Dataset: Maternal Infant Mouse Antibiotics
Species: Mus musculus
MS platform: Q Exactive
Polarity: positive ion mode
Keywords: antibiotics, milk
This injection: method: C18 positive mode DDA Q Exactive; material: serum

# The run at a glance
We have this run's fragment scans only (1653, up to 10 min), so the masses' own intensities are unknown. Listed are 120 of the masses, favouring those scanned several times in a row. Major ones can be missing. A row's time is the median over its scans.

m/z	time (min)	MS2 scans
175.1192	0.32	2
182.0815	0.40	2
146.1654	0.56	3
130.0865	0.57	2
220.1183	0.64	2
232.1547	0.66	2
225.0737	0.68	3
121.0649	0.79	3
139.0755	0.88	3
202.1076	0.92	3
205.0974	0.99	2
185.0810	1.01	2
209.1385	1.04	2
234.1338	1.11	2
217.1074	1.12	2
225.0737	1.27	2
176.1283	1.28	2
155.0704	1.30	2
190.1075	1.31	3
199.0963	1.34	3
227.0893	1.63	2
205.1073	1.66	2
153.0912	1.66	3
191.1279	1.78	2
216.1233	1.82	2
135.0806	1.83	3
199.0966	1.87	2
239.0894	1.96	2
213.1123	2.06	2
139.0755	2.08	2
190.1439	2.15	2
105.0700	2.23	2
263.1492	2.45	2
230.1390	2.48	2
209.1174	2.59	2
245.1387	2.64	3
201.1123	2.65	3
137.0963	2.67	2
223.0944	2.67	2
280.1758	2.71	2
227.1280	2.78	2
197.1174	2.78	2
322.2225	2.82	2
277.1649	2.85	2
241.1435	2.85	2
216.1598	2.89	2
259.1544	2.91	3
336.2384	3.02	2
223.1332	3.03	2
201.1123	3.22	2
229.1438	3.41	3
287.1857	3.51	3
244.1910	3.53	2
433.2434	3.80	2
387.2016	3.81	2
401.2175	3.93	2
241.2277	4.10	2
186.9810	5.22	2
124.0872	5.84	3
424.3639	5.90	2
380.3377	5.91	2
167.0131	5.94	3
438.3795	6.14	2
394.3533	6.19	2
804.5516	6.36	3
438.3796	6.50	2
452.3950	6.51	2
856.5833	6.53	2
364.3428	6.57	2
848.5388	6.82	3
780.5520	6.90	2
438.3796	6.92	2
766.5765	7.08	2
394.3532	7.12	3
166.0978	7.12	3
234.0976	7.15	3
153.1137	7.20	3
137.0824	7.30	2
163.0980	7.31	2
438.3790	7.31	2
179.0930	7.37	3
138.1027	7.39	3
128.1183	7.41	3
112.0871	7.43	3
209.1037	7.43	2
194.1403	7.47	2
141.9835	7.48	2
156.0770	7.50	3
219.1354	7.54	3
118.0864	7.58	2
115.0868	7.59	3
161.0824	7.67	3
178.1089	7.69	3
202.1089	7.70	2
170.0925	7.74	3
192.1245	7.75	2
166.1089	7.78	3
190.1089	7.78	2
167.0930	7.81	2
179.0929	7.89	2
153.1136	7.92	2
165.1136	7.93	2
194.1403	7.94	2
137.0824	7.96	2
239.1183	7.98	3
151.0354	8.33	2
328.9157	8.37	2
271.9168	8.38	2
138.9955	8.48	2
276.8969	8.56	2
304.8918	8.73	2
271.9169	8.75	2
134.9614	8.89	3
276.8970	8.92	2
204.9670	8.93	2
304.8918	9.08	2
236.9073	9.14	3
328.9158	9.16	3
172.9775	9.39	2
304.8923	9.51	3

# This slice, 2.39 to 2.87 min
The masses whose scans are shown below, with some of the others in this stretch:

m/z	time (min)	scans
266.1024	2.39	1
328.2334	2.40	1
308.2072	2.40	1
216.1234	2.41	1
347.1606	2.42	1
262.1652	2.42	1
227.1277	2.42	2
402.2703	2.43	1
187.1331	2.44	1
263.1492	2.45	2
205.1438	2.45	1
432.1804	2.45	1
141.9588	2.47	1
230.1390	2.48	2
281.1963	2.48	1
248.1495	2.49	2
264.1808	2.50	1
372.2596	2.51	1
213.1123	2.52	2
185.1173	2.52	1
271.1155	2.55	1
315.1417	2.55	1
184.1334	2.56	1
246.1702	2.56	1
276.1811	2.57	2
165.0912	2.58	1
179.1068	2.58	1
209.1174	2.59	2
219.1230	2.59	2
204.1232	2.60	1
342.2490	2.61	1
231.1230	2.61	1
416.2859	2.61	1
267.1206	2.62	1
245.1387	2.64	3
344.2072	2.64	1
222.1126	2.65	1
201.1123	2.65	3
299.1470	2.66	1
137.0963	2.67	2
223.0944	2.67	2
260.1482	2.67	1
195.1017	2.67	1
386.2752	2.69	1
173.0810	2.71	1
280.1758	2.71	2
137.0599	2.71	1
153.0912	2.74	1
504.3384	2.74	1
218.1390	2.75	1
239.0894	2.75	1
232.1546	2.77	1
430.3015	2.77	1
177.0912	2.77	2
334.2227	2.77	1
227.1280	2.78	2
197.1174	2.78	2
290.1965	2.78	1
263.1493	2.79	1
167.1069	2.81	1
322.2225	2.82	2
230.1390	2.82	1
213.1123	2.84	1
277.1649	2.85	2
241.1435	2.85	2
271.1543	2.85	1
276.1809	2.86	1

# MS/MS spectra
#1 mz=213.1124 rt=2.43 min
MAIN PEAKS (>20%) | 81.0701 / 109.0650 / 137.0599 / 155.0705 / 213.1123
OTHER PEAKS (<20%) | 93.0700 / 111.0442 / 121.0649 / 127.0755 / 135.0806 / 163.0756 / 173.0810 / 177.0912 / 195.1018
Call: The ion is C11H17O4+. (p = 0.99).
Assigned peaks: 213.1123 C11H17O4+ (precursor); 195.1018 C11H15O3+; 177.0912 C11H13O2+; 173.0810 C8H13O4+; 163.0756 C10H11O2+; 155.0705 C8H11O3+; 137.0599 C8H9O2+; 135.0806 C9H11O+; 127.0755 C7H11O2+; 121.0649 C8H9O+; 111.0442 C6H7O2+; 109.0650 C7H9O+; 93.0700 C7H9+; 81.0701 C6H9+

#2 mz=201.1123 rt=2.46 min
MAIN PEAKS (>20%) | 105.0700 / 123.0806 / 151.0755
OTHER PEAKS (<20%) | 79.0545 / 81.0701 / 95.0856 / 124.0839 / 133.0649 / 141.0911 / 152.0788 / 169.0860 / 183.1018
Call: The ion is C10H17O4+. (p = 1.00).
Assigned peaks: 183.1018 C10H15O3+; 151.0755 C9H11O2+; 133.0649 C9H9O+; 123.0806 C8H11O+; 105.0700 C8H9+; 95.0856 C7H11+; 81.0701 C6H9+; 79.0545 C6H7+

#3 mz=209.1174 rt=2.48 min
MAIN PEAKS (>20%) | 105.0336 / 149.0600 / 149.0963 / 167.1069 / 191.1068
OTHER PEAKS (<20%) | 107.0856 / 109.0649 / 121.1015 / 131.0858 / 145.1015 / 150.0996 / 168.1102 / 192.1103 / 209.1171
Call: The ion is C12H17O3+. (p = 0.99).
Assigned peaks: 209.1171 C12H17O3+ (precursor); 191.1068 C12H15O2+; 167.1069 C10H15O2+; 149.0963 C10H13O+; 149.0600 C9H9O2+; 145.1015 C11H13+; 131.0858 C10H11+; 121.1015 C9H13+; 109.0649 C7H9O+; 107.0856 C8H11+; 105.0336 C7H5O+

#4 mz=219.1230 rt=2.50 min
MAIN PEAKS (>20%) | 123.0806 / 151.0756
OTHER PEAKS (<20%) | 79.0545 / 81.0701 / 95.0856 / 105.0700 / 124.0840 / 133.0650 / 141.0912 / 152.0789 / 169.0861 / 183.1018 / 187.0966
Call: Likely formula C10H18O5 ([M+H]+, ion C10H19O5+). (p = 0.99). Class: Hydroxy acids and derivatives.
Assigned peaks: 183.1018 C10H15O3+; 151.0756 C9H11O2+; 133.0650 C9H9O+; 123.0806 C8H11O+; 105.0700 C8H9+; 95.0856 C7H11+

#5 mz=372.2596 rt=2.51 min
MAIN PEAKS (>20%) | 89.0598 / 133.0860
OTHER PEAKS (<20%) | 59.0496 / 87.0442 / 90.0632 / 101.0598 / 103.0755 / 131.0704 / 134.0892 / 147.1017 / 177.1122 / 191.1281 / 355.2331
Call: Likely formula C16H34O8 ([M+NH4]+, ion C16H38NO8+). (p = 1.00). Class: Organooxygen compounds.
Assigned peaks: 355.2331 C16H35O8+; 177.1122 C8H17O4+; 147.1017 C7H15O3+; 133.0860 C6H13O3+; 103.0755 C5H11O2+; 89.0598 C4H9O2+; 87.0442 C4H7O2+; 59.0496 C3H7O+
Candidates for C16H34O8 [M+NH4]+, with the chance of each: COCCOCCOCCOCCOCCOCCOCCOC, p=8%; CC(O)COC(C)COCCOCCOCCOCCOCCO (in silico), p=6%; OCCCOCCOCCOCCOCCOCCOCCCO, p=4%; other, p=82%

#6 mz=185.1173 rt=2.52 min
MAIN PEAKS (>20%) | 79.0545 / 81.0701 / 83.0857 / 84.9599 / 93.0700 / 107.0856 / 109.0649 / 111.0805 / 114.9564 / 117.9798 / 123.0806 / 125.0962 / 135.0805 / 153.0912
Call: Likely formula C10H16O3 ([M+H]+, ion C10H17O3+). (p = 0.92).
Assigned peaks: 153.0912 C9H13O2+; 135.0805 C9H11O+; 125.0962 C8H13O+; 123.0806 C8H11O+; 111.0805 C7H11O+; 109.0649 C7H9O+; 107.0856 C8H11+; 93.0700 C7H9+; 83.0857 C6H11+; 81.0701 C6H9+; 79.0545 C6H7+
Candidates for C10H16O3 [M+H]+, with the chance of each: 5-Methoxy-4,4,6-trimethyl-7-oxabicyclo[4.1.0]heptan-2-one, COC1C(C)(C)CC(=O)C2OC21C, p=7%; other, p=93%

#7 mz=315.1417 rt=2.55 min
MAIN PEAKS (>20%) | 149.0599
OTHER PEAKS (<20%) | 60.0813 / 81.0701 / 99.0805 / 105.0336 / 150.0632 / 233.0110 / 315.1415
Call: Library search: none. Ranked ion formulas (unconfirmed): C13H24NaO7+ 0.63; C19H23O2S+ 0.23. If right, neutral C13H24O7, [M+Na]+. Under C13H24NaO7+: fragment formulas: 149.0599 C9H9O2+, 105.0336 C7H5O+, 99.0805 C6H11O+, 81.0701 C6H9+.

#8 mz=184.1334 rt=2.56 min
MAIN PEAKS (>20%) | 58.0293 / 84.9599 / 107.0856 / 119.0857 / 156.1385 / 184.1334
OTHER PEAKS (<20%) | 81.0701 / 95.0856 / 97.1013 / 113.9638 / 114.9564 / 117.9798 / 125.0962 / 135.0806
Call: The ion is C10H18NO2+. (p = 0.97).
Assigned peaks: 184.1334 C10H18NO2+ (precursor); 156.1385 C9H18NO+; 135.0806 C9H11O+; 125.0962 C8H13O+; 119.0857 C9H11+; 107.0856 C8H11+; 97.1013 C7H13+; 95.0856 C7H11+; 81.0701 C6H9+; 58.0293 C2H4NO+

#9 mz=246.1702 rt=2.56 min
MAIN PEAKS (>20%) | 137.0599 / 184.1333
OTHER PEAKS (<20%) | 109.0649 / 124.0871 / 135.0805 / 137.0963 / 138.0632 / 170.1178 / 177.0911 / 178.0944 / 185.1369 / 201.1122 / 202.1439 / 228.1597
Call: The ion is C12H24NO4+. (p = 1.00).
Assigned peaks: 228.1597 C12H22NO3+; 202.1439 C10H20NO3+; 201.1122 C10H17O4+; 184.1333 C10H18NO2+; 170.1178 C9H16NO2+; 137.0963 C9H13O+; 135.0805 C9H11O+; 109.0649 C7H9O+

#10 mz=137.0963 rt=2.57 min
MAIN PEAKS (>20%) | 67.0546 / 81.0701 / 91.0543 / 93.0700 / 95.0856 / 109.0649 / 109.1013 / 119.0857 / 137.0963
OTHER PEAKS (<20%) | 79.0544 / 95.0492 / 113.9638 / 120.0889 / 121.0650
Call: The ion is C9H13O+. (p = 1.00).
Assigned peaks: 137.0963 C9H13O+ (precursor); 121.0650 C8H9O+; 119.0857 C9H11+; 109.1013 C8H13+; 109.0649 C7H9O+; 95.0856 C7H11+; 95.0492 C6H7O+; 93.0700 C7H9+; 91.0543 C7H7+; 81.0701 C6H9+; 79.0544 C6H7+; 67.0546 C5H7+

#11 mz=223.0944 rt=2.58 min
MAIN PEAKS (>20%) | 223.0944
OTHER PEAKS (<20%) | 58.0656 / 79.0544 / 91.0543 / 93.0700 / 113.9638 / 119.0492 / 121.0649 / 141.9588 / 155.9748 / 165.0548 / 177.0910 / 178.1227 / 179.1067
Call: Likely formula C10H16O4 ([M+Na]+, ion C10H16NaO4+).

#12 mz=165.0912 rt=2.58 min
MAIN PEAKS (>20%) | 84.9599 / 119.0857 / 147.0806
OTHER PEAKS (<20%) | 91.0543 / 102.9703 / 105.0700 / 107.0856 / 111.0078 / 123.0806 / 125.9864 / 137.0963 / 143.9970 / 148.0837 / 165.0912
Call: The ion is C10H13O2+. Some main peaks are unassigned, so the spectrum may be mixed.

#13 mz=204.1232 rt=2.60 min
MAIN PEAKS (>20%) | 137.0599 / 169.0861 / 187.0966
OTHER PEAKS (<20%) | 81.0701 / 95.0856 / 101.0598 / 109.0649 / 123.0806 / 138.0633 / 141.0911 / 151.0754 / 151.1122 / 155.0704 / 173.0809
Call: The ion is C9H18NO4+. (p = 1.00).
Assigned peaks: 187.0966 C9H15O4+; 173.0809 C8H13O4+; 169.0861 C9H13O3+; 155.0704 C8H11O3+; 151.0754 C9H11O2+; 141.0911 C8H13O2+; 137.0599 C8H9O2+; 123.0806 C8H11O+; 109.0649 C7H9O+; 101.0598 C5H9O2+; 95.0856 C7H11+; 81.0701 C6H9+

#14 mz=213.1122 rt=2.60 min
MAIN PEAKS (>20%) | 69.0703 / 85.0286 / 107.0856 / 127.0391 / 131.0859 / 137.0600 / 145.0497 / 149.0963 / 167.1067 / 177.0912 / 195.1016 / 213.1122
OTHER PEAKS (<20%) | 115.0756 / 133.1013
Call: Level 4: C11H17O4+.
Assigned peaks: 213.1122 C11H17O4+ (precursor); 195.1016 C11H15O3+; 177.0912 C11H13O2+; 167.1067 C10H15O2+; 149.0963 C10H13O+; 145.0497 C6H9O4+; 137.0600 C8H9O2+; 133.1013 C10H13+; 131.0859 C10H11+; 127.0391 C6H7O3+; 115.0756 C6H11O2+; 107.0856 C8H11+; 85.0286 C4H5O2+; 69.0703 C5H9+

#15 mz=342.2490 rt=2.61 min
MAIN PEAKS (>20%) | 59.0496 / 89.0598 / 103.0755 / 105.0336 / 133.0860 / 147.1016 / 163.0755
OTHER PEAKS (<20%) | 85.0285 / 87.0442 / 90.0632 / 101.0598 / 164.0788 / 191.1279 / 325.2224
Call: Likely formula C15H32O7 ([M+NH4]+, ion C15H36NO7+). (p = 0.86). Class: Organooxygen compounds.
Assigned peaks: 325.2224 C15H33O7+; 163.0755 C10H11O2+; 147.1016 C7H15O3+; 133.0860 C6H13O3+; 105.0336 C7H5O+; 103.0755 C5H11O2+; 101.0598 C5H9O2+; 89.0598 C4H9O2+; 87.0442 C4H7O2+; 85.0285 C4H5O2+; 59.0496 C3H7O+
Candidates for C15H32O7 [M+NH4]+, with the chance of each: CCOCCOCCOCCOCCOCCOCCOC, p=27%; other, p=73%

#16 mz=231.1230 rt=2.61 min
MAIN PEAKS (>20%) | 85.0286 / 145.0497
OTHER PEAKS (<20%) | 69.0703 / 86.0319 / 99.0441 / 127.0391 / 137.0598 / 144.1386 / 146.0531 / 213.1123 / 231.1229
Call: The ion is C11H19O5+. (p = 0.98).
Assigned peaks: 231.1229 C11H19O5+ (precursor); 213.1123 C11H17O4+; 145.0497 C6H9O4+; 127.0391 C6H7O3+; 99.0441 C5H7O2+; 85.0286 C4H5O2+; 69.0703 C5H9+

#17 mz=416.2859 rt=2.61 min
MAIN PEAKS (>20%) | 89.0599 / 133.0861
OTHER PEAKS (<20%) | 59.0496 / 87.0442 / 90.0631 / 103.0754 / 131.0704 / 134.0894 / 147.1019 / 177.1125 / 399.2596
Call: Likely formula C18H38O9 ([M+NH4]+, ion C18H42NO9+). (p = 0.99). Class: Organooxygen compounds.
Assigned peaks: 399.2596 C18H39O9+; 177.1125 C8H17O4+; 147.1019 C7H15O3+; 133.0861 C6H13O3+; 89.0599 C4H9O2+; 87.0442 C4H7O2+; 59.0496 C3H7O+
Candidates for C18H38O9 [M+NH4]+, with the chance of each: CC(O)COC(C)COCCOCCOCCOCCOCCOCCO (in silico), p=13%; COCCOCCOCCOCCOCCOCCOCCOCCCO, p=5%; COCCOCCOCCOCCOCCOCCOCCOCCOC, p=5%; CC(CO)OCC(C)OCCOCCOCCOCCOCCOCCO (in silico), p=3%; other, p=74%

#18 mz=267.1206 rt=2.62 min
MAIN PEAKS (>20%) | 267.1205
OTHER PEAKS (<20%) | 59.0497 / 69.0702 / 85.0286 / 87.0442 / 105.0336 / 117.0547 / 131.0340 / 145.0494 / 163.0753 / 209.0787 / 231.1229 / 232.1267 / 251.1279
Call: The ion is C12H20NaO5+. This ion alone may not settle the call. (p = 0.97).
Assigned peaks: 267.1205 C12H20NaO5+ (precursor); 231.1229 C11H19O5+; 209.0787 C9H14NaO4+; 163.0753 C10H11O2+; 145.0494 C6H9O4+; 131.0340 C5H7O4+; 117.0547 C5H9O3+; 105.0336 C7H5O+; 87.0442 C4H7O2+; 85.0286 C4H5O2+; 69.0702 C5H9+; 59.0497 C3H7O+

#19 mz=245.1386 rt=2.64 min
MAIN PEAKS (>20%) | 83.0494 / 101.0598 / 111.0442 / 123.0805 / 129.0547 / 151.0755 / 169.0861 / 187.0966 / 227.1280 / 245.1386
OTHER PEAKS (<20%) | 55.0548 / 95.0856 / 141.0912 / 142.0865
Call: The ion is C12H21O5+. (p = 0.99).
Assigned peaks: 245.1386 C12H21O5+ (precursor); 227.1280 C12H19O4+; 187.0966 C9H15O4+; 169.0861 C9H13O3+; 151.0755 C9H11O2+; 141.0912 C8H13O2+; 129.0547 C6H9O3+; 123.0805 C8H11O+; 111.0442 C6H7O2+; 101.0598 C5H9O2+; 95.0856 C7H11+; 83.0494 C5H7O+; 55.0548 C4H7+

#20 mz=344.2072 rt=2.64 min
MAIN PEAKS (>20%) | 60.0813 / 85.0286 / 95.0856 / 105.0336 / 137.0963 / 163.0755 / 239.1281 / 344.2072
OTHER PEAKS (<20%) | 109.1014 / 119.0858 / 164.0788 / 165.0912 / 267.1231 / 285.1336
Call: Lipid: CAR 10:2;O2 (C17H29NO6, [M+H]+).
Assigned peaks: 344.2072 C17H30NO6+ (precursor); 285.1336 C14H21O6+; 267.1231 C14H19O5+; 239.1281 C13H19O4+; 165.0912 C10H13O2+; 163.0755 C10H11O2+; 137.0963 C9H13O+; 119.0858 C9H11+; 109.1014 C8H13+; 105.0336 C7H5O+; 95.0856 C7H11+; 85.0286 C4H5O2+; 60.0813 C3H10N+

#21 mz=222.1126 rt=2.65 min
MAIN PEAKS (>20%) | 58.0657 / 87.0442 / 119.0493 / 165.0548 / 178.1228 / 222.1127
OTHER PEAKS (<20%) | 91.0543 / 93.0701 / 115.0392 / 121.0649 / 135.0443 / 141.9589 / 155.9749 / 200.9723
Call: The ion is C12H16NO3+. (p = 1.00).
Assigned peaks: 222.1127 C12H16NO3+ (precursor); 178.1228 C11H16NO+; 165.0548 C9H9O3+; 135.0443 C8H7O2+; 121.0649 C8H9O+; 119.0493 C8H7O+; 115.0392 C5H7O3+; 93.0701 C7H9+; 91.0543 C7H7+; 87.0442 C4H7O2+; 58.0657 C3H8N+

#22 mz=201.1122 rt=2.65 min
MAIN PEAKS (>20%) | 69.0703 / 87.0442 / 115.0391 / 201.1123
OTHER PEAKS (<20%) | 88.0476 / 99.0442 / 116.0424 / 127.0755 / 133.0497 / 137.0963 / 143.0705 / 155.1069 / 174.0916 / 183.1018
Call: Elutes with scan 11, and together they fit one molecule, C10H16O4, as [M+Na]+ there and [M+H]+ here. That would make the ion C10H17O4+.
Assigned peaks: 201.1123 C10H17O4+ (precursor); 137.0963 C9H13O+; 133.0497 C5H9O4+; 115.0391 C5H7O3+; 87.0442 C4H7O2+; 69.0703 C5H9+

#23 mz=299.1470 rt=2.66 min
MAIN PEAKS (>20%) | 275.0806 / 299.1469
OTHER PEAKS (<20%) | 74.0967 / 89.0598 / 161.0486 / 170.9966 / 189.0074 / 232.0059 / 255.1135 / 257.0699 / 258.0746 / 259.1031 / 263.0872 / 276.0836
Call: Ion formula probably C13H24NaO6+. This ion alone may not settle the call.

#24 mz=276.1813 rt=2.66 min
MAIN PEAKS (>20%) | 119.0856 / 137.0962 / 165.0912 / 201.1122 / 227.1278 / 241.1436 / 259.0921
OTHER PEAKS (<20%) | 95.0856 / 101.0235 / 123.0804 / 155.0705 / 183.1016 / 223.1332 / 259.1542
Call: Likely formula C13H22O5 ([M+NH4]+, ion C13H26NO5+). (p = 0.99).
Assigned peaks: 259.1542 C13H23O5+; 241.1436 C13H21O4+; 227.1278 C12H19O4+; 223.1332 C13H19O3+; 201.1122 C10H17O4+; 183.1016 C10H15O3+; 165.0912 C10H13O2+; 137.0962 C9H13O+; 123.0804 C8H11O+; 119.0856 C9H11+; 101.0235 C4H5O3+; 95.0856 C7H11+

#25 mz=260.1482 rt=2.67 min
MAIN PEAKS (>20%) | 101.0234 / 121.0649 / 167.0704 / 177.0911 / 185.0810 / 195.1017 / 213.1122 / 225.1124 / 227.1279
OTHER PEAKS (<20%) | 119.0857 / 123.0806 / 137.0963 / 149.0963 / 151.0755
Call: Ion formula probably C12H22NO5+. (p = 0.78).
Assigned peaks: 225.1124 C12H17O4+; 213.1122 C11H17O4+; 195.1017 C11H15O3+; 185.0810 C9H13O4+; 177.0911 C11H13O2+; 167.0704 C9H11O3+; 151.0755 C9H11O2+; 149.0963 C10H13O+; 137.0963 C9H13O+; 123.0806 C8H11O+; 121.0649 C8H9O+; 119.0857 C9H11+; 101.0234 C4H5O3+

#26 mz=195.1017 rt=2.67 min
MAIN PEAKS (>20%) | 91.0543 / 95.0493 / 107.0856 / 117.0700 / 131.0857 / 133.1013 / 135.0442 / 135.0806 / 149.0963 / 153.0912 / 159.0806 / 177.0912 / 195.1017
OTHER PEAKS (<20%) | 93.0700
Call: The ion is C11H15O3+. (p = 1.00).
Assigned peaks: 195.1017 C11H15O3+ (precursor); 177.0912 C11H13O2+; 159.0806 C11H11O+; 153.0912 C9H13O2+; 149.0963 C10H13O+; 135.0806 C9H11O+; 135.0442 C8H7O2+; 133.1013 C10H13+; 131.0857 C10H11+; 117.0700 C9H9+; 107.0856 C8H11+; 95.0493 C6H7O+; 93.0700 C7H9+; 91.0543 C7H7+

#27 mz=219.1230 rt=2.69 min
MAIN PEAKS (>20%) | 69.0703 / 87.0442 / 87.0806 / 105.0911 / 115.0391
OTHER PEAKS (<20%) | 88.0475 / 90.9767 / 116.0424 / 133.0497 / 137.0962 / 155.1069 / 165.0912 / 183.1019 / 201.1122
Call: Tentatively neopentyl glycol glutarate, CC(C)(CO)COC(=O)CCCC(=O)O (C10H18O5, [M+H]+). (p = 0.63). Class: Hydroxy acids and derivatives.
Assigned peaks: 201.1122 C10H17O4+; 183.1019 C10H15O3+; 165.0912 C10H13O2+; 137.0962 C9H13O+; 133.0497 C5H9O4+; 115.0391 C5H7O3+; 105.0911 C5H13O2+; 87.0806 C5H11O+; 87.0442 C4H7O2+; 69.0703 C5H9+
Candidates for C10H18O5 [M+H]+, with the chance of each: neopentyl glycol glutarate, CC(C)(CO)COC(=O)CCCC(=O)O, p=63%; 5-(5-hydroxypentoxy)-5-oxopentanoic acid, O=C(O)CCCC(=O)OCCCCCO, p=4%; other, p=33%

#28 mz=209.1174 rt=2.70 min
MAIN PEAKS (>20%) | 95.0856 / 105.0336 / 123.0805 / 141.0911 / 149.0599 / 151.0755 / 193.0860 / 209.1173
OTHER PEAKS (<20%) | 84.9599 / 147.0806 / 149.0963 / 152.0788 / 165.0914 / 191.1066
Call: The ion is C12H17O3+. (p = 0.99).
Assigned peaks: 209.1173 C12H17O3+ (precursor); 193.0860 C11H13O3+; 191.1066 C12H15O2+; 165.0914 C10H13O2+; 151.0755 C9H11O2+; 149.0963 C10H13O+; 149.0599 C9H9O2+; 147.0806 C10H11O+; 141.0911 C8H13O2+; 123.0805 C8H11O+; 105.0336 C7H5O+; 95.0856 C7H11+

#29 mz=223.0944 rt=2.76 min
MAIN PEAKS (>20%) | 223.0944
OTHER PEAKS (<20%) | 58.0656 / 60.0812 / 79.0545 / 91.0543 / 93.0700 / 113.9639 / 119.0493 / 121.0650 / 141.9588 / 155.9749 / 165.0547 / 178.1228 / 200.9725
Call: Likely formula C10H16O4 ([M+Na]+, ion C10H16NaO4+).

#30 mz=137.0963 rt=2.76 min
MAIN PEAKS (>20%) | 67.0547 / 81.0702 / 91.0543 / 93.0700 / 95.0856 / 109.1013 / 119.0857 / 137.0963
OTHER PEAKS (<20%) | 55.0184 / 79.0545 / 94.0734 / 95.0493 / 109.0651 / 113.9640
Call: The ion is C9H13O+. (p = 0.99).
Assigned peaks: 137.0963 C9H13O+ (precursor); 119.0857 C9H11+; 109.1013 C8H13+; 109.0651 C7H9O+; 95.0856 C7H11+; 95.0493 C6H7O+; 93.0700 C7H9+; 91.0543 C7H7+; 81.0702 C6H9+; 79.0545 C6H7+; 67.0547 C5H7+; 55.0184 C3H3O+

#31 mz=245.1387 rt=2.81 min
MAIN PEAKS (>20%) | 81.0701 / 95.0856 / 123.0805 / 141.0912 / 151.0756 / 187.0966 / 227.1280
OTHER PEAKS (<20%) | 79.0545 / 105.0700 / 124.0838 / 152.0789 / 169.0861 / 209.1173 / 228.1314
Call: The ion is C12H21O5+. (p = 1.00).
Assigned peaks: 227.1280 C12H19O4+; 209.1173 C12H17O3+; 187.0966 C9H15O4+; 169.0861 C9H13O3+; 151.0756 C9H11O2+; 141.0912 C8H13O2+; 123.0805 C8H11O+; 105.0700 C8H9+; 95.0856 C7H11+; 81.0701 C6H9+; 79.0545 C6H7+

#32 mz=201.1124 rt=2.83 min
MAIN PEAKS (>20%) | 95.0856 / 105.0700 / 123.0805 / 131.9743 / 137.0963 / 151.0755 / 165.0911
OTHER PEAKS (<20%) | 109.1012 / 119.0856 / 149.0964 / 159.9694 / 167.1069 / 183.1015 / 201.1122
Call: This mass peaks at the same time as that of scan 11, and together they fit one molecule, C10H16O4, as [M+Na]+ there and [M+H]+ here. So this ion is probably C10H17O4+.
Assigned peaks: 201.1122 C10H17O4+ (precursor); 183.1015 C10H15O3+; 165.0911 C10H13O2+; 151.0755 C9H11O2+; 137.0963 C9H13O+; 123.0805 C8H11O+; 119.0856 C9H11+; 109.1012 C8H13+; 105.0700 C8H9+; 95.0856 C7H11+

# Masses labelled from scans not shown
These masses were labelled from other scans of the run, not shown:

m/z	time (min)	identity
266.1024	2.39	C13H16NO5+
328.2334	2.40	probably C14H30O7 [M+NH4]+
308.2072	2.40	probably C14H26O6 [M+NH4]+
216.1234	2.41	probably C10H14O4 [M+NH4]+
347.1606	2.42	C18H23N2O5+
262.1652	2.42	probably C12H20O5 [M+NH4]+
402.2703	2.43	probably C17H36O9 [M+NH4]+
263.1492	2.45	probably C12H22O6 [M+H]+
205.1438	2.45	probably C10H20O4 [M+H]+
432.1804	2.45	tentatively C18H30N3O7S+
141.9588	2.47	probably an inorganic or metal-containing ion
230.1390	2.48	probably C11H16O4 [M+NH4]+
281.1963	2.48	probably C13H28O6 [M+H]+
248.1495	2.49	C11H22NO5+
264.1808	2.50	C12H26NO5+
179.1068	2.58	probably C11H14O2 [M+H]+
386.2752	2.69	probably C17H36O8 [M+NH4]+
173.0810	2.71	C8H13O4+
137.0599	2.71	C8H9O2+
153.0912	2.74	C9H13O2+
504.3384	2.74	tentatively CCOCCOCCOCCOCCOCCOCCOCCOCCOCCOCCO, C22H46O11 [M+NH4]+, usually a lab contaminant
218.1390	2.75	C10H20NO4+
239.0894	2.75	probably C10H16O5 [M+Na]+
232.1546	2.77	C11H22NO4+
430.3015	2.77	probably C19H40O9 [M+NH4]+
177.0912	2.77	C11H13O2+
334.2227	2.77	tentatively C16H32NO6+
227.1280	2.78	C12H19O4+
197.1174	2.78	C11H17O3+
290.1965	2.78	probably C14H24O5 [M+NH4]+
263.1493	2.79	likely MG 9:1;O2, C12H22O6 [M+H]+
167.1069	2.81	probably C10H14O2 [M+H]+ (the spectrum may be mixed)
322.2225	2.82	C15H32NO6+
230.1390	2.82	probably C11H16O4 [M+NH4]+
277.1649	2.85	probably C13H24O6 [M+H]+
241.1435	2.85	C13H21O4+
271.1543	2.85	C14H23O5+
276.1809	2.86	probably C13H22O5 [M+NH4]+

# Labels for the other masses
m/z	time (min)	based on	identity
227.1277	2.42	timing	probably [M+H-H2O]+ of the molecule that gives 262.1652 (C12H20O5)
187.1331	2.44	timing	probably [M+H-H2O]+ of the molecule that gives 205.1438 (C10H20O4)
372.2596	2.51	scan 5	probably C16H34O8 [M+NH4]+
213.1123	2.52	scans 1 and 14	C11H17O4+
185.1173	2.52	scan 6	probably C10H16O3 [M+H]+
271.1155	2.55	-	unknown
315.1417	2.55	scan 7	unknown
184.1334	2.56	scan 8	C10H18NO2+
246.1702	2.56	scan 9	C12H24NO4+
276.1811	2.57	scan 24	probably C13H22O5 [M+NH4]+
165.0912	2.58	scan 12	probably C10H13O2+ (the spectrum may be mixed)
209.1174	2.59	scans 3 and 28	C12H17O3+
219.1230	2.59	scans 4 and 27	tentatively neopentyl glycol glutarate, C10H18O5 [M+H]+
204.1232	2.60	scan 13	C9H18NO4+
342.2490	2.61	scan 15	probably C15H32O7 [M+NH4]+
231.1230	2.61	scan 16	C11H19O5+
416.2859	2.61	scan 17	probably C18H38O9 [M+NH4]+
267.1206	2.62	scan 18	probably C12H20NaO5+
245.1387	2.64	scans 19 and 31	C12H21O5+
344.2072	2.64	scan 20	CAR 10:2;O2, C17H29NO6 [M+H]+
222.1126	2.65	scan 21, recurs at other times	C12H16NO3+ (perhaps background, or a peak's tail)
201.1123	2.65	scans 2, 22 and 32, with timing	probably [M+H]+ of the molecule that gives 223.0944 (C10H16O4)
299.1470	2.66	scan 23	tentatively C13H24NaO6+
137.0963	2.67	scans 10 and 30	C9H13O+
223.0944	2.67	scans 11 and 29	probably C10H16O4 [M+Na]+
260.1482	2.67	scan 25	tentatively C12H22NO5+
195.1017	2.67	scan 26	C11H15O3+
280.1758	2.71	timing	probably [M+NH4]+ of the molecule that gives 263.1493 (likely MG 9:1;O2)
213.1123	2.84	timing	probably [M+H]+ of the molecule that gives 230.1390 (C11H16O4)

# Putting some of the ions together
- At 2.42 min, 2 masses probably come from one molecule, C12H20O5: 262.1652 [M+NH4]+ and 227.1277 [M+H-H2O]+.
- At 2.45 min, 2 masses probably come from one molecule, C10H20O4: 205.1438 [M+H]+ and 187.1331 [M+H-H2O]+.
- At 2.67 min, 2 masses probably come from one molecule, C10H16O4: 223.0944 [M+Na]+ and 201.1123 [M+H]+.
- At 2.79 min, 2 masses probably come from one molecule, likely MG 9:1;O2 (C12H22O6): 263.1493 [M+H]+ and 280.1758 [M+NH4]+.
- At 2.82 min, 2 masses probably come from one molecule, C11H16O4: 230.1390 [M+NH4]+ and 213.1123 [M+H]+.